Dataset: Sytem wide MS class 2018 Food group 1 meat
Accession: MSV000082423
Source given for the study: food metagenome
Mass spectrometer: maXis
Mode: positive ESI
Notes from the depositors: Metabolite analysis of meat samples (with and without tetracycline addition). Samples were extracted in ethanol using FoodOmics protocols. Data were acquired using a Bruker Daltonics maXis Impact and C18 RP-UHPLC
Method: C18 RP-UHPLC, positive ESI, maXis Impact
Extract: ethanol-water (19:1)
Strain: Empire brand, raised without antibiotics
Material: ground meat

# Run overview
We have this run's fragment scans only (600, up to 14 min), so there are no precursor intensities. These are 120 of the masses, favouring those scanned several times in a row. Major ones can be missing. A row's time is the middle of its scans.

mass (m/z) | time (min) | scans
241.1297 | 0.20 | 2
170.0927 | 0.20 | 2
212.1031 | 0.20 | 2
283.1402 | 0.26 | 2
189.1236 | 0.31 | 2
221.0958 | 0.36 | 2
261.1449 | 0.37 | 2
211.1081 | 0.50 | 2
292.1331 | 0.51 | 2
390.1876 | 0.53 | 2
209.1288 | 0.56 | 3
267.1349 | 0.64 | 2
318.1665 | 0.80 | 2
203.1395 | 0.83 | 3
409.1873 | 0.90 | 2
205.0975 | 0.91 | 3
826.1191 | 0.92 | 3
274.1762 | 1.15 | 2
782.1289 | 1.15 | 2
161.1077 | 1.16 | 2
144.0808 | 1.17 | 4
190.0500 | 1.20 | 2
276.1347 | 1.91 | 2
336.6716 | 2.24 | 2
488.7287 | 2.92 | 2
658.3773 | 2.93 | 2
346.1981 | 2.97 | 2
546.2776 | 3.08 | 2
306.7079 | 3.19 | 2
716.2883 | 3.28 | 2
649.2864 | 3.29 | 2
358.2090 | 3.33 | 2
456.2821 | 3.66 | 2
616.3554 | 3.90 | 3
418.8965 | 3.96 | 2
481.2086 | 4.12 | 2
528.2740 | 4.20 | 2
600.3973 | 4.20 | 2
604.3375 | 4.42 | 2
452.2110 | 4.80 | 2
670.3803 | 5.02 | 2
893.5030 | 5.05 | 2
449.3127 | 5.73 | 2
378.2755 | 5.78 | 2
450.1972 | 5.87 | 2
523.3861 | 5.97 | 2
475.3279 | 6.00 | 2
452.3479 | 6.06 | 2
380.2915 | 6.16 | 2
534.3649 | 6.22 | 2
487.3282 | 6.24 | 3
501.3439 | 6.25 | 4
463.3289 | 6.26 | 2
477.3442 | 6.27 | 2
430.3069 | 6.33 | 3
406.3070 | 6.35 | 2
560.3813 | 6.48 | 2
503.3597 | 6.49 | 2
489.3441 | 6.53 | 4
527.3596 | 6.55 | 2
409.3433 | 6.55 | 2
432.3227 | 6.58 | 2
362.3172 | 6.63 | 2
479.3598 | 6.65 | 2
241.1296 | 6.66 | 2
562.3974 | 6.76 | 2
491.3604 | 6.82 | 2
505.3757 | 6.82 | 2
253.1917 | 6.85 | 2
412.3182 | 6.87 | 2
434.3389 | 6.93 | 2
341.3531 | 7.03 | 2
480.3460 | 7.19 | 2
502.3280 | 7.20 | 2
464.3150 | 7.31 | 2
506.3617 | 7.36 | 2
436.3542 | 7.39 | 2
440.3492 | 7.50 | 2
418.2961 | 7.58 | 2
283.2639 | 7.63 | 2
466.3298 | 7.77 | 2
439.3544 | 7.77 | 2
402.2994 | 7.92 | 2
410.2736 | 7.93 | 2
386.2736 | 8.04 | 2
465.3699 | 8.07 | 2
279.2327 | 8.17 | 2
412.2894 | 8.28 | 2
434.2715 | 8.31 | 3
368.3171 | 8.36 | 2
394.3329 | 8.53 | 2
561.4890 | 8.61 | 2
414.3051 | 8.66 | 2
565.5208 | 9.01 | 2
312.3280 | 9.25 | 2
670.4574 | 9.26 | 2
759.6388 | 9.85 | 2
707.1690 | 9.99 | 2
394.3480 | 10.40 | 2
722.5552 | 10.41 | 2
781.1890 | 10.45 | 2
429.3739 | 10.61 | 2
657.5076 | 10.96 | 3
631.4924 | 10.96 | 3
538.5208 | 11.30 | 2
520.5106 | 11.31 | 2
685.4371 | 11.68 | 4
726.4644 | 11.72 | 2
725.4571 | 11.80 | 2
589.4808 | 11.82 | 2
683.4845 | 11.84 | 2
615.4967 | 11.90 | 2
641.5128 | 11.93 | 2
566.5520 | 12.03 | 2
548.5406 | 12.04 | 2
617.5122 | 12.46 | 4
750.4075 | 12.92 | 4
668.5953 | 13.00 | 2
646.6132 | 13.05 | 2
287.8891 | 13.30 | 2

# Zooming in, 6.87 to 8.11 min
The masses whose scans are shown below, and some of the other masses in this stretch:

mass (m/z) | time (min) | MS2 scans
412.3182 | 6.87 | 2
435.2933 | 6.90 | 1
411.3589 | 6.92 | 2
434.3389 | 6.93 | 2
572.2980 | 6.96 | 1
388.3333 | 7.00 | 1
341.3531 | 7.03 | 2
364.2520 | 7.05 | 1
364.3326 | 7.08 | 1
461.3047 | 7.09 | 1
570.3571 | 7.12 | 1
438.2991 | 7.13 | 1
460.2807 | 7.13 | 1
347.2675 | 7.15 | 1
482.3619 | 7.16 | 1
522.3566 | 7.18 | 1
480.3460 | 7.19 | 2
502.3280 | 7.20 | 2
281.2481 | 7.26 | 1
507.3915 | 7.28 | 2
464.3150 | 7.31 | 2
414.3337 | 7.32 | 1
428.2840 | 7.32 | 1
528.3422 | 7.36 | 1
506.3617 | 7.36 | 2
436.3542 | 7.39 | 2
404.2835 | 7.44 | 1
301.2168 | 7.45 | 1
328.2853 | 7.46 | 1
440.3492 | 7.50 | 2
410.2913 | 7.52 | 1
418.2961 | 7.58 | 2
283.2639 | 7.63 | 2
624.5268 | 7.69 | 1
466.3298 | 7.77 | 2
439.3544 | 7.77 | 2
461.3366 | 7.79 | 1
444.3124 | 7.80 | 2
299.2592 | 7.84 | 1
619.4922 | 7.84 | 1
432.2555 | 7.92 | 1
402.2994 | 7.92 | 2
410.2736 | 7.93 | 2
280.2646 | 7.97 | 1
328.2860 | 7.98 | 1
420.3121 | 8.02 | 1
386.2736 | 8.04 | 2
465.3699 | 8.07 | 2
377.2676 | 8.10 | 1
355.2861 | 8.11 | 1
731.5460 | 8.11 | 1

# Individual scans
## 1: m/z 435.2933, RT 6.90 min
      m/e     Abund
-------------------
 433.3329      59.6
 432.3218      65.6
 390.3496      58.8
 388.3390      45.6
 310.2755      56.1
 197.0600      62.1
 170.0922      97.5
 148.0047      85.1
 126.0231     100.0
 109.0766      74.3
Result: Low-mass fragments fit 170.0922 C7H12N3O2+, 109.0766 C6H9N2+.

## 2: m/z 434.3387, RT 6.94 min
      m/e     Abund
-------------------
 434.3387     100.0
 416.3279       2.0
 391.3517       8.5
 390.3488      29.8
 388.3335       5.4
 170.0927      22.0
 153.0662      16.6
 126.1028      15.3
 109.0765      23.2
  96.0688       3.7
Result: C25H44N3O3+; most likely C25H43N3O3 as [M+H]+. No structure assigned. Estimated probability 0.99.
Assigned peaks:
  109.0765: C6H9N2+
  126.1028: C6H12N3+
  153.0662: C7H9N2O2+
  170.0927: C7H12N3O2+
  388.3335: C24H42N3O+
  390.3488: C24H44N3O+
  416.3279: C25H42N3O2+
  434.3387: C25H44N3O3+ precursor

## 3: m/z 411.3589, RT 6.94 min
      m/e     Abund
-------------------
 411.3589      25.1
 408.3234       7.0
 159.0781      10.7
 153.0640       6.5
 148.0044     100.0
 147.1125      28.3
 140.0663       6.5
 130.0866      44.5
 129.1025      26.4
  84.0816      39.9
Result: C24H47N2O3+; most likely C24H46N2O3 as [M+H]+. No structure assigned. Estimated probability 0.85. Class: Carboxylic acids and derivatives.
Assigned peaks:
  84.0816: C5H10N+
  129.1025: C6H13N2O+
  130.0866: C6H12NO2+
  147.1125: C6H15N2O2+
  411.3589: C24H47N2O3+ precursor

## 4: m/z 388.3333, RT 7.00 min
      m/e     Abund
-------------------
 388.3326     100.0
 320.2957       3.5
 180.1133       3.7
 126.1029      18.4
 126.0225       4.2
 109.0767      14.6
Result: Best ion formula, uncertain: C24H42N3O+. Estimated probability 0.69.
Structure candidates for C24H41N3O [M+H]+, most likely first:
  1-[(Z)-heptadec-8-enyl]-3-(pyridin-3-ylmethyl)urea, CCCCCCCCC=CCCCCCCCNC(=O)NCc1cccnc1: 0.29
  not listed: 0.71
Assigned peaks:
  109.0767: C6H9N2+
  126.1029: C6H12N3+
  180.1133: C9H14N3O+
  320.2957: C21H38NO+
  388.3326: C24H42N3O+ precursor

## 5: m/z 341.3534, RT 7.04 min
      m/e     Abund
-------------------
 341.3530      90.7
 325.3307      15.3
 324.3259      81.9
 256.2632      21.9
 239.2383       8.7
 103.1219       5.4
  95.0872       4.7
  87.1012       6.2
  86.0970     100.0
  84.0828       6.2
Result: C21H45N2O+; most likely C21H44N2O as [M+H]+. No structure assigned. Estimated probability 0.96. Class: Fatty Acyls.
Structure candidates for C21H44N2O [M+H]+, most likely first:
  N-(5-aminopentyl)hexadecanamide, CCCCCCCCCCCCCCCC(=O)NCCCCCN (in silico): 0.11
  not listed: 0.89
Assigned peaks:
  86.0970: C5H12N+
  239.2383: C16H31O+
  256.2632: C16H34NO+
  324.3259: C21H42NO+
  341.3530: C21H45N2O+ precursor

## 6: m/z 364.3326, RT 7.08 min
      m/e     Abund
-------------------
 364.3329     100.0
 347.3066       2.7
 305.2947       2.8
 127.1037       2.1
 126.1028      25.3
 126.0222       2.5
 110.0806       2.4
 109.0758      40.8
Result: C22H42N3O+; most likely C22H41N3O as [M+H]+. No structure assigned. Estimated probability 0.98.
Structure candidates for C22H41N3O [M+H]+, most likely first:
  CCCCCCCCCCCCCCCC(=O)NCCc1cncn1C (in silico): 0.10
  CCCCCCCCCCCCCCCC(=O)N(C)CCc1c[nH]cn1 (in silico): 0.03
  not listed: 0.87
Assigned peaks:
  109.0758: C6H9N2+
  126.1028: C6H12N3+
  305.2947: C20H37N2+
  347.3066: C22H39N2O+
  364.3329: C22H42N3O+ precursor

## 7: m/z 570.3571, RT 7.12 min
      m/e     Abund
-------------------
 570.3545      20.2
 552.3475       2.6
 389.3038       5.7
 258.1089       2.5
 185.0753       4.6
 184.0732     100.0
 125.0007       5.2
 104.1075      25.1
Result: Level 3: LPC 22:5 | C30H52NO7P | [M+H]+.
Assigned peaks:
  104.1075: C5H14NO+
  125.0007: C2H6O4P+
  184.0732: C5H15NO4P+
  570.3545: C30H53NO7P+ precursor

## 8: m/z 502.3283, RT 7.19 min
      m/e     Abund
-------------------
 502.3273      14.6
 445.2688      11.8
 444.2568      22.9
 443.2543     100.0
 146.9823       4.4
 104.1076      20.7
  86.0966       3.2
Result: [M+Na]+ of C24H50NO6P. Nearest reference: LPC O-16:1; the fit is partial.
Assigned peaks:
  86.0966: C5H12N+
  104.1076: C5H14NO+
  146.9823: C2H5NaO4P+
  443.2543: C21H41NaO6P+
  445.2688: C21H43NaO6P+
  502.3273: C24H50NNaO6P+ precursor

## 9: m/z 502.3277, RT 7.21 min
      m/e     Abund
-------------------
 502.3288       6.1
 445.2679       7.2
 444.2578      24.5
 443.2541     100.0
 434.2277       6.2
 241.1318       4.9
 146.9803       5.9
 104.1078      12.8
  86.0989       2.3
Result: C24H50NNaO6P+; most likely C24H50NO6P as [M+Na]+. No structure assigned. Estimated probability 0.99.
Assigned peaks:
  104.1078: C5H14NO+
  443.2541: C21H41NaO6P+
  445.2679: C21H43NaO6P+
  502.3288: C24H50NNaO6P+ precursor

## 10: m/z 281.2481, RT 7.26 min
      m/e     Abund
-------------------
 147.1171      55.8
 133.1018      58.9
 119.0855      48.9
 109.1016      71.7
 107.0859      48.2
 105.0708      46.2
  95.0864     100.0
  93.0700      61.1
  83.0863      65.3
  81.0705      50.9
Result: Ion formula C18H33O2+; adduct and structure open. Estimated probability 1.00.
Assigned peaks:
  81.0705: C6H9+
  83.0863: C6H11+
  93.0700: C7H9+
  95.0864: C7H11+
  105.0708: C8H9+
  107.0859: C8H11+
  109.1016: C8H13+
  119.0855: C9H11+
  133.1018: C10H13+
  147.1171: C11H15+

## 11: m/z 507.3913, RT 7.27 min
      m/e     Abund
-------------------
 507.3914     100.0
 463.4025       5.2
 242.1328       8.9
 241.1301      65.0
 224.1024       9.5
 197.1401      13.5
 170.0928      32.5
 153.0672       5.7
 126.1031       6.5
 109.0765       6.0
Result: Likely CCCCCCCCCCCCCCCCCC(=O)NCCC(=O)NC(Cc1cncn1C)C(=O)O or a close isomer (C28H50N4O4, [M+H]+). Estimated probability 0.76. Class: Carboxylic acids and derivatives.
Assigned peaks:
  109.0765: C6H9N2+
  126.1031: C6H12N3+
  153.0672: C7H9N2O2+
  170.0928: C7H12N3O2+
  197.1401: C9H17N4O+
  224.1024: C10H14N3O3+
  241.1301: C10H17N4O3+
  463.4025: C27H51N4O2+
  507.3914: C28H51N4O4+ precursor

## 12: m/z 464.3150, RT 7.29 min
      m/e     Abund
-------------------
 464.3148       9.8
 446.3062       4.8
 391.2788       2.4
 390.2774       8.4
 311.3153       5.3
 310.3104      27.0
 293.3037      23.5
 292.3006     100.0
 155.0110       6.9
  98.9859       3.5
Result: C23H47NO6P+; most likely C23H46NO6P as [M+H]+. No structure assigned. Estimated probability 0.99.
Structure candidates for C23H46NO6P [M+H]+, most likely first:
  CCCCCC=CCC=CCCCCCCCCNCCOP(=O)(O)OCC(O)CO (in silico): 0.14
  not listed: 0.86
Assigned peaks:
  155.0110: C3H8O5P+
  292.3006: C20H38N+
  310.3104: C20H40NO+
  390.2774: C20H41NO4P+
  446.3062: C23H45NO5P+
  464.3148: C23H47NO6P+ precursor

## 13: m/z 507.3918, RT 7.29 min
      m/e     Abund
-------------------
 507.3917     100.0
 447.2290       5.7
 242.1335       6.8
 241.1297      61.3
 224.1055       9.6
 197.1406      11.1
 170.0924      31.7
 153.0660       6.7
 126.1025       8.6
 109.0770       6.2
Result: Likely CCCCCCCCCCCCCCCCCC(=O)NCCC(=O)NC(Cc1cncn1C)C(=O)O or a close isomer (C28H50N4O4, [M+H]+). Estimated probability 0.75.
Assigned peaks:
  109.0770: C6H9N2+
  126.1025: C6H12N3+
  153.0660: C7H9N2O2+
  170.0924: C7H12N3O2+
  197.1406: C9H17N4O+
  241.1297: C10H17N4O3+
  507.3917: C28H51N4O4+ precursor

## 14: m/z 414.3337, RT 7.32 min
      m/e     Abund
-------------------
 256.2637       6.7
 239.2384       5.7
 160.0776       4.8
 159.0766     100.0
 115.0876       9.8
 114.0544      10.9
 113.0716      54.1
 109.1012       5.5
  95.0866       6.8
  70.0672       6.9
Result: Putatively Citrulline-C16:0 (C22H43N3O4, [M+H]+): CCCCCCCCCCCCCCCC(=O)NC(CCCNC(N)=O)C(=O)O The spectrum does not place double bonds or branches.
Assigned peaks:
  95.0866: C7H11+
  109.1012: C8H13+
  113.0716: C5H9N2O+
  114.0544: C5H8NO2+
  115.0876: C5H11N2O+
  159.0766: C6H11N2O3+
  239.2384: C16H31O+
  256.2637: C16H34NO+

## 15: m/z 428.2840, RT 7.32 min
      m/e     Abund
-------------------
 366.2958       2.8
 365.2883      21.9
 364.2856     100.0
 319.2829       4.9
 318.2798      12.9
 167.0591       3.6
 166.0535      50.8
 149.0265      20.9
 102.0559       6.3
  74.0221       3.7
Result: C23H42NO4S+; most likely C23H41NO4S as [M+H]+. No structure assigned. Estimated probability 0.99. Class: Carboxylic acids and derivatives.
Assigned peaks:
  102.0559: C4H8NO2+
  149.0265: C5H9O3S+
  166.0535: C5H12NO3S+
  318.2798: C21H36NO+
  364.2856: C22H38NO3+

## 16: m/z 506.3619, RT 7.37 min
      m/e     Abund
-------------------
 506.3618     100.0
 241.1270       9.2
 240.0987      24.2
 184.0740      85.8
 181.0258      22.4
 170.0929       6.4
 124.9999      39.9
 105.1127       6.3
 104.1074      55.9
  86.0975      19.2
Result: Tentatively the lipid LPC O-18:2 (C26H52NO6P, [M+H]+). Estimated probability 0.51.
Assigned peaks:
  86.0975: C5H12N+
  104.1074: C5H14NO+
  124.9999: C2H6O4P+
  181.0258: C5H10O5P+
  184.0740: C5H15NO4P+
  506.3618: C26H53NO6P+ precursor

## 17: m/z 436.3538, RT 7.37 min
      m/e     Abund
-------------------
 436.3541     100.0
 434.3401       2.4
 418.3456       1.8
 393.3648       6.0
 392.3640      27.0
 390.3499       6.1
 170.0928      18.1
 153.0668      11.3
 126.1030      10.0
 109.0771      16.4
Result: C25H46N3O3+; most likely C25H45N3O3 as [M+H]+. No structure assigned. Estimated probability 0.99.
Structure candidates for C25H45N3O3 [M+H]+, most likely first:
  CCCCCCCCCCCCCCCCCC(=O)NC(Cc1cncn1C)C(=O)O (in silico): 0.21
  not listed: 0.79
Assigned peaks:
  109.0771: C6H9N2+
  126.1030: C6H12N3+
  153.0668: C7H9N2O2+
  170.0928: C7H12N3O2+
  390.3499: C24H44N3O+
  392.3640: C24H46N3O+
  418.3456: C25H44N3O2+
  436.3541: C25H46N3O3+ precursor

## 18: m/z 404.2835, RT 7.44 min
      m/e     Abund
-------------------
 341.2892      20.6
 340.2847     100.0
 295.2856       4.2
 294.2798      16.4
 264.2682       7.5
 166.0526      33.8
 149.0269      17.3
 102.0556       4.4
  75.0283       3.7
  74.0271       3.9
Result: C21H42NO4S+; most likely C21H41NO4S as [M+H]+. No structure assigned. Estimated probability 0.99. Class: Carboxylic acids and derivatives.
Structure candidates for C21H41NO4S [M+H]+, most likely first:
  2-(hexadecanoylamino)-4-methylsulfinylbutanoic acid, CCCCCCCCCCCCCCCC(=O)NC(CCS(C)=O)C(=O)O (in silico): 0.14
  not listed: 0.86
Assigned peaks:
  102.0556: C4H8NO2+
  149.0269: C5H9O3S+
  264.2682: C18H34N+
  294.2798: C19H36NO+
  340.2847: C20H38NO3+

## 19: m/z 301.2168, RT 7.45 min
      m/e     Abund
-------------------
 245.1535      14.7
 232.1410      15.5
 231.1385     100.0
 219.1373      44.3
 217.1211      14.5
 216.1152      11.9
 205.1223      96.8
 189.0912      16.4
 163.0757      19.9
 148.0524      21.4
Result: Ion formula C20H29O2+; adduct and structure open. Estimated probability 1.00.
Structure candidates for C20H28O2 [M+H]+, most likely first:
  C=C(C)c1cc2c(c(OC)c1O)C1(C)CCCC(C)(C)C1C2: 0.09
  COc1c(C(C)C)cc2c(c1O)C1=C(CC2)C(C)(C)CCC1 (in silico): 0.03
  not listed: 0.88
Assigned peaks:
  148.0524: C9H8O2+•
  163.0757: C10H11O2+
  189.0912: C12H13O2+
  205.1223: C13H17O2+
  216.1152: C14H16O2+•
  231.1385: C15H19O2+
  245.1535: C16H21O2+

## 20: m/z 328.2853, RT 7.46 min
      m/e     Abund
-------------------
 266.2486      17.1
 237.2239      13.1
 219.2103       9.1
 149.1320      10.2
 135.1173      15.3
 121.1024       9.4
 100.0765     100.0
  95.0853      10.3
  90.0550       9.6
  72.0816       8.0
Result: C19H38NO3+; most likely C19H37NO3 as [M+H]+. No structure assigned. Estimated probability 0.74.
Structure candidates for C19H37NO3 [M+H]+, most likely first:
  Val-C14:0, CCCCCCCCCCCCCC(=O)NC(C(=O)O)C(C)C: 0.13
  not listed: 0.87
Assigned peaks:
  72.0816: C4H10N+
  90.0550: C3H8NO2+
  95.0853: C7H11+
  100.0765: C5H10NO+
  121.1024: C9H13+
  135.1173: C10H15+
  149.1320: C11H17+
  219.2103: C16H27+
  266.2486: C17H32NO+

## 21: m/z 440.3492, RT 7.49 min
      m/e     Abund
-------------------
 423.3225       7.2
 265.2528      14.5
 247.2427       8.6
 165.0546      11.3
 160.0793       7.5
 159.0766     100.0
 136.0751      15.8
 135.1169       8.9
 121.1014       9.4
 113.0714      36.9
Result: FA 18:1 amide of citrulline, C24H45N3O4, [M+H]+ (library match). Double-bond position and branching are not determined.
Assigned peaks:
  113.0714: C5H9N2O+
  121.1014: C9H13+
  135.1169: C10H15+
  159.0766: C6H11N2O3+
  247.2427: C18H31+
  265.2528: C18H33O+
  423.3225: C24H43N2O4+

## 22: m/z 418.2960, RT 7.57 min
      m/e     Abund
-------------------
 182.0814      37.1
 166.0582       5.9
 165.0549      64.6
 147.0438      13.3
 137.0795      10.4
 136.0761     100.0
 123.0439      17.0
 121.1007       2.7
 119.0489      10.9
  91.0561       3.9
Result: C25H40NO4+; most likely C25H39NO4 as [M+H]+. No structure assigned. Estimated probability 0.96. Class: Carboxylic acids and derivatives.
Assigned peaks:
  119.0489: C8H7O+
  123.0439: C7H7O2+
  136.0761: C8H10NO+
  147.0438: C9H7O2+
  165.0549: C9H9O3+
  182.0814: C9H12NO3+

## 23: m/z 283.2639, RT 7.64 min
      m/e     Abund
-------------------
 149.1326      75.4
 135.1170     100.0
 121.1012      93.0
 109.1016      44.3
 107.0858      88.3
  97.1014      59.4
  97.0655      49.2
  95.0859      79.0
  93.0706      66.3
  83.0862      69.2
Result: Ion formula C18H35O2+; adduct and structure open. Estimated probability 1.00. Class: Fatty Acyls.
Assigned peaks:
  83.0862: C6H11+
  93.0706: C7H9+
  95.0859: C7H11+
  97.0655: C6H9O+
  97.1014: C7H13+
  107.0858: C8H11+
  109.1016: C8H13+
  121.1012: C9H13+
  135.1170: C10H15+
  149.1326: C11H17+

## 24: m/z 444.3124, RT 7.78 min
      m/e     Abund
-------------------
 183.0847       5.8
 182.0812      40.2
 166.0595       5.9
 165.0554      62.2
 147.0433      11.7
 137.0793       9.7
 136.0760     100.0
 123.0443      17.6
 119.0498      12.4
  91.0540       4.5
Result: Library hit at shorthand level: FA 18:2 amide of tyrosine | C27H41NO4 | [M+H]+.
Assigned peaks:
  91.0540: C7H7+
  119.0498: C8H7O+
  123.0443: C7H7O2+
  136.0760: C8H10NO+
  165.0554: C9H9O3+
  182.0812: C9H12NO3+

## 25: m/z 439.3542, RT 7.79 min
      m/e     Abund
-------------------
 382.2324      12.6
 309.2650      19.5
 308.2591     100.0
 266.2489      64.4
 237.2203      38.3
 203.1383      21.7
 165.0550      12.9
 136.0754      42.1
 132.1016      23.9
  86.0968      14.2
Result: Formula candidates: C25H47N2O4+, score 0.35. Low-mass fragments fit 86.0968 C5H12N+.

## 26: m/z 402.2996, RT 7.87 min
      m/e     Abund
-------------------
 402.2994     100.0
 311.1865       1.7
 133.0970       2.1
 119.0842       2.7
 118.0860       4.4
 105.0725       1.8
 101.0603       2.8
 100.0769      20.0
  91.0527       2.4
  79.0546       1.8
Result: Tentatively the lipid FA 16:1 amide of phenylalanine (C25H39NO3, [M+H]+). A better scan would help confirm this. Estimated probability 0.58.
Assigned peaks:
  79.0546: C6H7+
  100.0769: C5H10NO+
  101.0603: C5H9O2+
  118.0860: C5H12NO2+
  402.2994: C25H40NO3+ precursor

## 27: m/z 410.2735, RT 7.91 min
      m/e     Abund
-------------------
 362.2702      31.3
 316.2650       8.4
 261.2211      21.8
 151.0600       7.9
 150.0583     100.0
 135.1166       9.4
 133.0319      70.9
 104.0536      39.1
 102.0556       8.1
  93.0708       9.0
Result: C23H40NO3S+; most likely C23H39NO3S as [M+H]+. No structure assigned. Estimated probability 0.98.
Assigned peaks:
  93.0708: C7H9+
  102.0556: C4H8NO2+
  104.0536: C4H10NS+
  133.0319: C5H9O2S+
  135.1166: C10H15+
  150.0583: C5H12NO2S+
  261.2211: C18H29O+
  316.2650: C21H34NO+
  362.2702: C22H36NO3+

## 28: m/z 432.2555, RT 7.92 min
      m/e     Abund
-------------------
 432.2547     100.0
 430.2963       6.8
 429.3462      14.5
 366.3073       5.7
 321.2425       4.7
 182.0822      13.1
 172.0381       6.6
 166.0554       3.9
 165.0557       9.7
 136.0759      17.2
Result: Comes out with scan 27, and together they fit one molecule, C23H39NO3S, as [M+H]+ there and [M+Na]+ here. So this ion is probably C23H39NNaO3S+.
Assigned peaks:
  136.0759: C8H10NO+
  165.0557: C9H9O3+
  172.0381: C8H7NNaO2+
  182.0822: C9H12NO3+
  321.2425: C20H33O3+
  432.2547: C23H39NNaO3S+ precursor

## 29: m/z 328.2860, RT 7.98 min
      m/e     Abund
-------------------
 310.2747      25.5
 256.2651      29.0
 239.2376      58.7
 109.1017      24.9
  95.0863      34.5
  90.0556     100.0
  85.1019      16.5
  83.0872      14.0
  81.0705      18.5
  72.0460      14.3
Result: C19H38NO3+; most likely C19H37NO3 as [M+H]+. No structure assigned. Estimated probability 0.94. Class: Carboxylic acids and derivatives.
Assigned peaks:
  81.0705: C6H9+
  85.1019: C6H13+
  90.0556: C3H8NO2+
  95.0863: C7H11+
  109.1017: C8H13+
  239.2376: C16H31O+
  256.2651: C16H34NO+
  310.2747: C19H36NO2+

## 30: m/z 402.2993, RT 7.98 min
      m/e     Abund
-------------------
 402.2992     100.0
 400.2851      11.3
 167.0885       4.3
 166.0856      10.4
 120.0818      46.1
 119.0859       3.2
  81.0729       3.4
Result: Tentatively the lipid FA 16:1 amide of phenylalanine (C25H39NO3, [M+H]+). Estimated probability 0.67.
Assigned peaks:
  119.0859: C9H11+
  120.0818: C8H10N+
  402.2992: C25H40NO3+ precursor

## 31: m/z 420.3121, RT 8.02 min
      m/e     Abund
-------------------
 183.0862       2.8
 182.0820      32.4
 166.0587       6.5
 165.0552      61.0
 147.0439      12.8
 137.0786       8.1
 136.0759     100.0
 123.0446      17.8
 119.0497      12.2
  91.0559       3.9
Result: Neutral formula C25H41NO4 ([M+H]+); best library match Tyr-C16:0, SMILES CCCCCCCCCCCCCCCC(=O)NC(Cc1ccc(O)cc1)C(=O)O. Chain, branch and double-bond positions are not determined.
Assigned peaks:
  119.0497: C8H7O+
  123.0446: C7H7O2+
  136.0759: C8H10NO+
  147.0439: C9H7O2+
  165.0552: C9H9O3+
  182.0820: C9H12NO3+

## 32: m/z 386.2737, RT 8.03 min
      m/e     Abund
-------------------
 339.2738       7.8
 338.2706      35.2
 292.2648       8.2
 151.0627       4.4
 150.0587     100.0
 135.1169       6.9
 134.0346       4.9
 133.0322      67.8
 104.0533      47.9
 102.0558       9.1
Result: Likely the lipid FA 16:1 amide of methionine (C21H39NO3S, [M+H]+). Estimated probability 0.79.
Assigned peaks:
  102.0558: C4H8NO2+
  104.0533: C4H10NS+
  133.0322: C5H9O2S+
  135.1169: C10H15+
  150.0587: C5H12NO2S+
  292.2648: C19H34NO+
  338.2706: C20H36NO3+

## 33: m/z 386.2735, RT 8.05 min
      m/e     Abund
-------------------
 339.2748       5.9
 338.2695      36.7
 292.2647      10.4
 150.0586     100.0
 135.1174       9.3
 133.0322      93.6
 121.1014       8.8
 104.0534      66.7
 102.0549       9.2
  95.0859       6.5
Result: Likely the lipid FA 16:1 amide of methionine (C21H39NO3S, [M+H]+). Estimated probability 0.75.
Assigned peaks:
  95.0859: C7H11+
  102.0549: C4H8NO2+
  104.0534: C4H10NS+
  121.1014: C9H13+
  133.0322: C5H9O2S+
  135.1174: C10H15+
  150.0586: C5H12NO2S+
  292.2647: C19H34NO+
  338.2695: C20H36NO3+

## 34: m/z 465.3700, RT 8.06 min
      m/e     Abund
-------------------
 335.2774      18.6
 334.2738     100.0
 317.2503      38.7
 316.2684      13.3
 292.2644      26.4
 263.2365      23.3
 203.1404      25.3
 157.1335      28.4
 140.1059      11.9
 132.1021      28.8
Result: Best ion formula, uncertain: C27H49N2O4+. Estimated probability 0.85. Class: Carboxylic acids and derivatives.
Assigned peaks:
  132.1021: C6H14NO2+
  157.1335: C8H17N2O+
  203.1404: C9H19N2O3+
  263.2365: C18H31O+
  292.2644: C19H34NO+
  334.2738: C21H36NO2+

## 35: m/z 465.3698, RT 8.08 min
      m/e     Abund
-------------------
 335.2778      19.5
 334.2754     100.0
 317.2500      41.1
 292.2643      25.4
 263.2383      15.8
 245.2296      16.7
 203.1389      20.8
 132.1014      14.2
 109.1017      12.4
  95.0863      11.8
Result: Best ion formula, uncertain: C27H49N2O4+. Estimated probability 0.85. Class: Carboxylic acids and derivatives.
Assigned peaks:
  95.0863: C7H11+
  109.1017: C8H13+
  132.1014: C6H14NO2+
  203.1389: C9H19N2O3+
  263.2383: C18H31O+
  292.2643: C19H34NO+
  334.2754: C21H36NO2+

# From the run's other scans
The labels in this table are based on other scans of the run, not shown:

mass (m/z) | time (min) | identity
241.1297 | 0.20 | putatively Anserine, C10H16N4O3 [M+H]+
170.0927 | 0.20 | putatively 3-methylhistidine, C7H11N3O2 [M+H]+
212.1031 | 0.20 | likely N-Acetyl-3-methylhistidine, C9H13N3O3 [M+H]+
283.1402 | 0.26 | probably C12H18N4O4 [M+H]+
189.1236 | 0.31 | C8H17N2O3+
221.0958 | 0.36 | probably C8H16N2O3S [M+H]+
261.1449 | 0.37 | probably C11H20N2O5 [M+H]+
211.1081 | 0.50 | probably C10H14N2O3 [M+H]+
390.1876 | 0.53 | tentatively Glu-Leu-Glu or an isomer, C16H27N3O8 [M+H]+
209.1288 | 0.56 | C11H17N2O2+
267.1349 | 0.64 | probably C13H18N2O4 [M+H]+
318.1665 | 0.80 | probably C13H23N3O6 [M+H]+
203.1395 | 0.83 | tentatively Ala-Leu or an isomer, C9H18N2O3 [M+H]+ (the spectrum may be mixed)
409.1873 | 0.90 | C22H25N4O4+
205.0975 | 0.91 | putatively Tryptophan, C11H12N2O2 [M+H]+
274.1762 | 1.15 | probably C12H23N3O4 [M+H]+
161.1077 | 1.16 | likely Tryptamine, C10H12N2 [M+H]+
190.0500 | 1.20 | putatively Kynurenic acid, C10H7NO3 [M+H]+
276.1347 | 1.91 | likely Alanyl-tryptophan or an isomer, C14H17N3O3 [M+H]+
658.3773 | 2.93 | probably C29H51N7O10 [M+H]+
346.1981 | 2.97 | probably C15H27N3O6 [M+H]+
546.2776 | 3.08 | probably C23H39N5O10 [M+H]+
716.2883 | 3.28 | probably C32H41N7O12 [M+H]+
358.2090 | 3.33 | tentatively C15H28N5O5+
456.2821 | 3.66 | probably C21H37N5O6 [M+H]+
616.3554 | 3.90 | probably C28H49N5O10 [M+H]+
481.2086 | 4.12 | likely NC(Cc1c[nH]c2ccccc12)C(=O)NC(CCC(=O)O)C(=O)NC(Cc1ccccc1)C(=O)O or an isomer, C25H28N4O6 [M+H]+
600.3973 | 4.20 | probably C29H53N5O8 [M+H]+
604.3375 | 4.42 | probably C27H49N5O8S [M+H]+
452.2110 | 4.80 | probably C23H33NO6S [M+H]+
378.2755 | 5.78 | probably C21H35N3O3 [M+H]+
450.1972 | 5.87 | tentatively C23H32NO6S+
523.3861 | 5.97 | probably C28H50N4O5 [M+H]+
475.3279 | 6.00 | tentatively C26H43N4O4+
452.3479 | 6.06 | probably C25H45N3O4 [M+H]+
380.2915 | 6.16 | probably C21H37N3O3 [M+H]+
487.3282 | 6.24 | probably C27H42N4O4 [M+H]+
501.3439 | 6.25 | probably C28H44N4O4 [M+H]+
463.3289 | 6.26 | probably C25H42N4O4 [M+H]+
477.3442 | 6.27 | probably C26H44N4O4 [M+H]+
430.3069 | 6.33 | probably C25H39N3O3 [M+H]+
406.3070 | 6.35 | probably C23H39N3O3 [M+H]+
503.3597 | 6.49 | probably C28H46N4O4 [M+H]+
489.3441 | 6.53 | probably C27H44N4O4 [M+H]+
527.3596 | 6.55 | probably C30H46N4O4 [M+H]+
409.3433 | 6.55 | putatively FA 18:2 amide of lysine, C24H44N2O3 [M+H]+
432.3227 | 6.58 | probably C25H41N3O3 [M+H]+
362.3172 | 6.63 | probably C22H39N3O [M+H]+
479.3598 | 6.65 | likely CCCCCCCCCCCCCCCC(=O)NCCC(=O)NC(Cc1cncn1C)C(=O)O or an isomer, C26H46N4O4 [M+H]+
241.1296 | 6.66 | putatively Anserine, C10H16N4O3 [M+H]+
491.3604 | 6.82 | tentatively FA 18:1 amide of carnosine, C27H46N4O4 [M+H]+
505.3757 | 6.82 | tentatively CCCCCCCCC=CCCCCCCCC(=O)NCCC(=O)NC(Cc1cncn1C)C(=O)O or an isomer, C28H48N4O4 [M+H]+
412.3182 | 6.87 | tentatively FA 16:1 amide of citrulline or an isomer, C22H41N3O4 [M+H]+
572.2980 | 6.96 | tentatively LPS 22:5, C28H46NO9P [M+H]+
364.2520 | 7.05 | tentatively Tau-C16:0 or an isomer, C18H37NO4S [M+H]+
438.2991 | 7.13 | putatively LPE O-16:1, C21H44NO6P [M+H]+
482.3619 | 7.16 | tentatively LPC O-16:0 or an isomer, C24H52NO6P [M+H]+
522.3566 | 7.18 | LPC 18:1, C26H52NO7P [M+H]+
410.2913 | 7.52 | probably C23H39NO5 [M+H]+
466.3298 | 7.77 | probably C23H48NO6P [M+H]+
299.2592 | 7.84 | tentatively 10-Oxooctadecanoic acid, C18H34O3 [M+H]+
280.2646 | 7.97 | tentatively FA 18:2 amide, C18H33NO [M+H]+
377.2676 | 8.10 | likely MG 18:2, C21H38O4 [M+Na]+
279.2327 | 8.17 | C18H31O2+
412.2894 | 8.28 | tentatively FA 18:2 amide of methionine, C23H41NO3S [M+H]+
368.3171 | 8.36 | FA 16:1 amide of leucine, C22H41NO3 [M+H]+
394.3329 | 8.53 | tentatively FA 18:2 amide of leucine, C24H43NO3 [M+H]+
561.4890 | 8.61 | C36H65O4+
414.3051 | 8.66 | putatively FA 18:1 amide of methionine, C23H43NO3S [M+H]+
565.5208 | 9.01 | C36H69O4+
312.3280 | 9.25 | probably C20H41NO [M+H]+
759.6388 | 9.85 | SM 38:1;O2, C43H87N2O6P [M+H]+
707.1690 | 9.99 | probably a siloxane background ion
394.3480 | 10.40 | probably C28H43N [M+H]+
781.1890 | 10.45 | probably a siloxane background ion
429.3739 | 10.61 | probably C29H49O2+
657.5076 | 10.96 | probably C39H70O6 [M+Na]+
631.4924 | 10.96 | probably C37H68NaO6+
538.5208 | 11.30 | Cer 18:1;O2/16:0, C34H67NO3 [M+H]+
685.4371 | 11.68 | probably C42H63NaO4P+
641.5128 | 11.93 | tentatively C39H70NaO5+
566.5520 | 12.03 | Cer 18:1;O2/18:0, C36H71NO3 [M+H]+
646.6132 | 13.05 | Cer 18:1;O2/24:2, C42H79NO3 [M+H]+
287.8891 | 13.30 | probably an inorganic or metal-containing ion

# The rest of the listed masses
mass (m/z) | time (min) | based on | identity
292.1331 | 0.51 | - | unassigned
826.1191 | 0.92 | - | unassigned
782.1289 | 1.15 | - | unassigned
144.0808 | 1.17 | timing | probably [M+H-NH3]+ of the molecule that gives 161.1077 (likely Tryptamine)
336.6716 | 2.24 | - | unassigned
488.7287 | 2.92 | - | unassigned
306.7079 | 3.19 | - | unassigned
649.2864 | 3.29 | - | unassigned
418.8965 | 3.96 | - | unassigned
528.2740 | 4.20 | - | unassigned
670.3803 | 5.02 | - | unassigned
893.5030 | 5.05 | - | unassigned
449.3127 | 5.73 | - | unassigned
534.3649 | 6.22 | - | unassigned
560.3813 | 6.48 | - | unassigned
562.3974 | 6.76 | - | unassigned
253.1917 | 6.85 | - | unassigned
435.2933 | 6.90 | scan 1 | unassigned
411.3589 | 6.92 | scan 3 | probably C24H46N2O3 [M+H]+
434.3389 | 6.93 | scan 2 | probably C25H43N3O3 [M+H]+
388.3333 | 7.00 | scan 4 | tentatively C24H42N3O+
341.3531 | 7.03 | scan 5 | probably C21H44N2O [M+H]+
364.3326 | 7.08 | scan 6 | probably C22H41N3O [M+H]+
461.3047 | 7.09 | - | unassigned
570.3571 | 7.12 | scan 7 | LPC 22:5, C30H52NO7P [M+H]+
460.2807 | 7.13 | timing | probably [M+Na]+ of the molecule that gives 438.2991 (putatively LPE O-16:1)
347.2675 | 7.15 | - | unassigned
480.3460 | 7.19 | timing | probably [M+H]+ of the molecule that gives 502.3280 (tentatively LPC O-16:1 or an isomer)
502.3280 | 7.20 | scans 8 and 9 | tentatively LPC O-16:1 or an isomer, C24H50NO6P [M+Na]+
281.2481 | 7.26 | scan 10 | C18H33O2+
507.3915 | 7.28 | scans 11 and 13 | likely CCCCCCCCCCCCCCCCCC(=O)NCCC(=O)NC(Cc1cncn1C)C(=O)O or an isomer, C28H50N4O4 [M+H]+
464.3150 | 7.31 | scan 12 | probably C23H46NO6P [M+H]+
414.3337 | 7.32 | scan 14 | putatively Citrulline-C16:0 or an isomer, C22H43N3O4 [M+H]+
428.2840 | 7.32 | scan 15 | probably C23H41NO4S [M+H]+
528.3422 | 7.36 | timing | probably [M+Na]+ of the molecule that gives 506.3617 (tentatively LPC O-18:2)
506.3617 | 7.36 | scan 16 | tentatively LPC O-18:2, C26H52NO6P [M+H]+
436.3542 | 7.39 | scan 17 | probably C25H45N3O3 [M+H]+
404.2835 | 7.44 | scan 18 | probably C21H41NO4S [M+H]+
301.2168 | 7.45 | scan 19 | C20H29O2+
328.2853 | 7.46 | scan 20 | probably C19H37NO3 [M+H]+
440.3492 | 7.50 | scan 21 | putatively FA 18:1 amide of citrulline, C24H45N3O4 [M+H]+
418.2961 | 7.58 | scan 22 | probably C25H39NO4 [M+H]+
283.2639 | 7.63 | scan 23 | C18H35O2+
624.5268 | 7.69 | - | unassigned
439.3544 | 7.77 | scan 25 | unassigned
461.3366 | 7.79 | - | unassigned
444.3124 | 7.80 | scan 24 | putatively FA 18:2 amide of tyrosine, C27H41NO4 [M+H]+
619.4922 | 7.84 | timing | probably [2M+Na]+ of the molecule that gives 299.2592 (tentatively 10-Oxooctadecanoic acid)
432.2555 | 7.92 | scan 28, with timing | probably [M+Na]+ of the molecule that gives 410.2736 (C23H39NO3S)
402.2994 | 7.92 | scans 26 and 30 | tentatively FA 16:1 amide of phenylalanine, C25H39NO3 [M+H]+
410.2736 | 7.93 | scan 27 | probably C23H39NO3S [M+H]+
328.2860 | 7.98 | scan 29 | probably C19H37NO3 [M+H]+
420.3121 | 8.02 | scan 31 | putatively Tyr-C16:0 or an isomer, C25H41NO4 [M+H]+
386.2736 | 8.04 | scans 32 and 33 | likely FA 16:1 amide of methionine, C21H39NO3S [M+H]+
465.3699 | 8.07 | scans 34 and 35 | tentatively C27H49N2O4+
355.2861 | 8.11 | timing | probably [M+H]+ of the molecule that gives 377.2676 (likely MG 18:2)
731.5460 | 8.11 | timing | probably [2M+Na]+ of the molecule that gives 377.2676 (likely MG 18:2)
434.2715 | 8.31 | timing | probably [M+Na]+ of the molecule that gives 412.2894 (tentatively FA 18:2 amide of methionine)
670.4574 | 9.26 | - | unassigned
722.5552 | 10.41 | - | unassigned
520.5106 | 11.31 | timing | probably [M+H-H2O]+ of the molecule that gives 538.5208 (Cer 18:1;O2/16:0)
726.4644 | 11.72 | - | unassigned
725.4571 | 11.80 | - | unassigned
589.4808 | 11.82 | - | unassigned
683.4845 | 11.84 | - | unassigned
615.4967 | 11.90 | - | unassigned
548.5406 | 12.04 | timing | probably [M+H-H2O]+ of the molecule that gives 566.5520 (Cer 18:1;O2/18:0)
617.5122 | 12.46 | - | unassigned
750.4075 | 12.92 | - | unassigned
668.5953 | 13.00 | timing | probably [M+Na]+ of the molecule that gives 646.6132 (Cer 18:1;O2/24:2)

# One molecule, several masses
- At 1.16 min, 2 masses probably come from one molecule, likely Tryptamine (C10H12N2): 161.1077 [M+H]+ and 144.0808 [M+H-NH3]+.
- At 7.13 min, 2 masses probably come from one molecule, putatively LPE O-16:1 (C21H44NO6P): 438.2991 [M+H]+ and 460.2807 [M+Na]+.
- At 7.20 min, 2 masses probably come from one molecule, tentatively LPC O-16:1 or an isomer (C24H50NO6P): 502.3280 [M+Na]+ and 480.3460 [M+H]+.
- At 7.36 min, 2 masses probably come from one molecule, tentatively LPC O-18:2 (C26H52NO6P): 506.3617 [M+H]+ and 528.3422 [M+Na]+.
- At 7.84 min, 2 masses probably come from one molecule, tentatively 10-Oxooctadecanoic acid (C18H34O3): 299.2592 [M+H]+ and 619.4922 [2M+Na]+.
- At 7.93 min, 2 masses probably come from one molecule, C23H39NO3S: 410.2736 [M+H]+ and 432.2555 [M+Na]+.
- At 8.10 min, 3 masses probably come from one molecule, likely MG 18:2 (C21H38O4): 377.2676 [M+Na]+, 355.2861 [M+H]+ and 731.5460 [2M+Na]+.
- At 8.28 min, 2 masses probably come from one molecule, tentatively FA 18:2 amide of methionine (C23H41NO3S): 412.2894 [M+H]+ and 434.2715 [M+Na]+.
- At 11.30 min, 2 masses probably come from one molecule, Cer 18:1;O2/16:0 (C34H67NO3): 538.5208 [M+H]+ and 520.5106 [M+H-H2O]+.
- At 12.03 min, 2 masses probably come from one molecule, Cer 18:1;O2/18:0 (C36H71NO3): 566.5520 [M+H]+ and 548.5406 [M+H-H2O]+.
- At 13.05 min, 2 masses probably come from one molecule, Cer 18:1;O2/24:2 (C42H79NO3): 646.6132 [M+H]+ and 668.5953 [M+Na]+.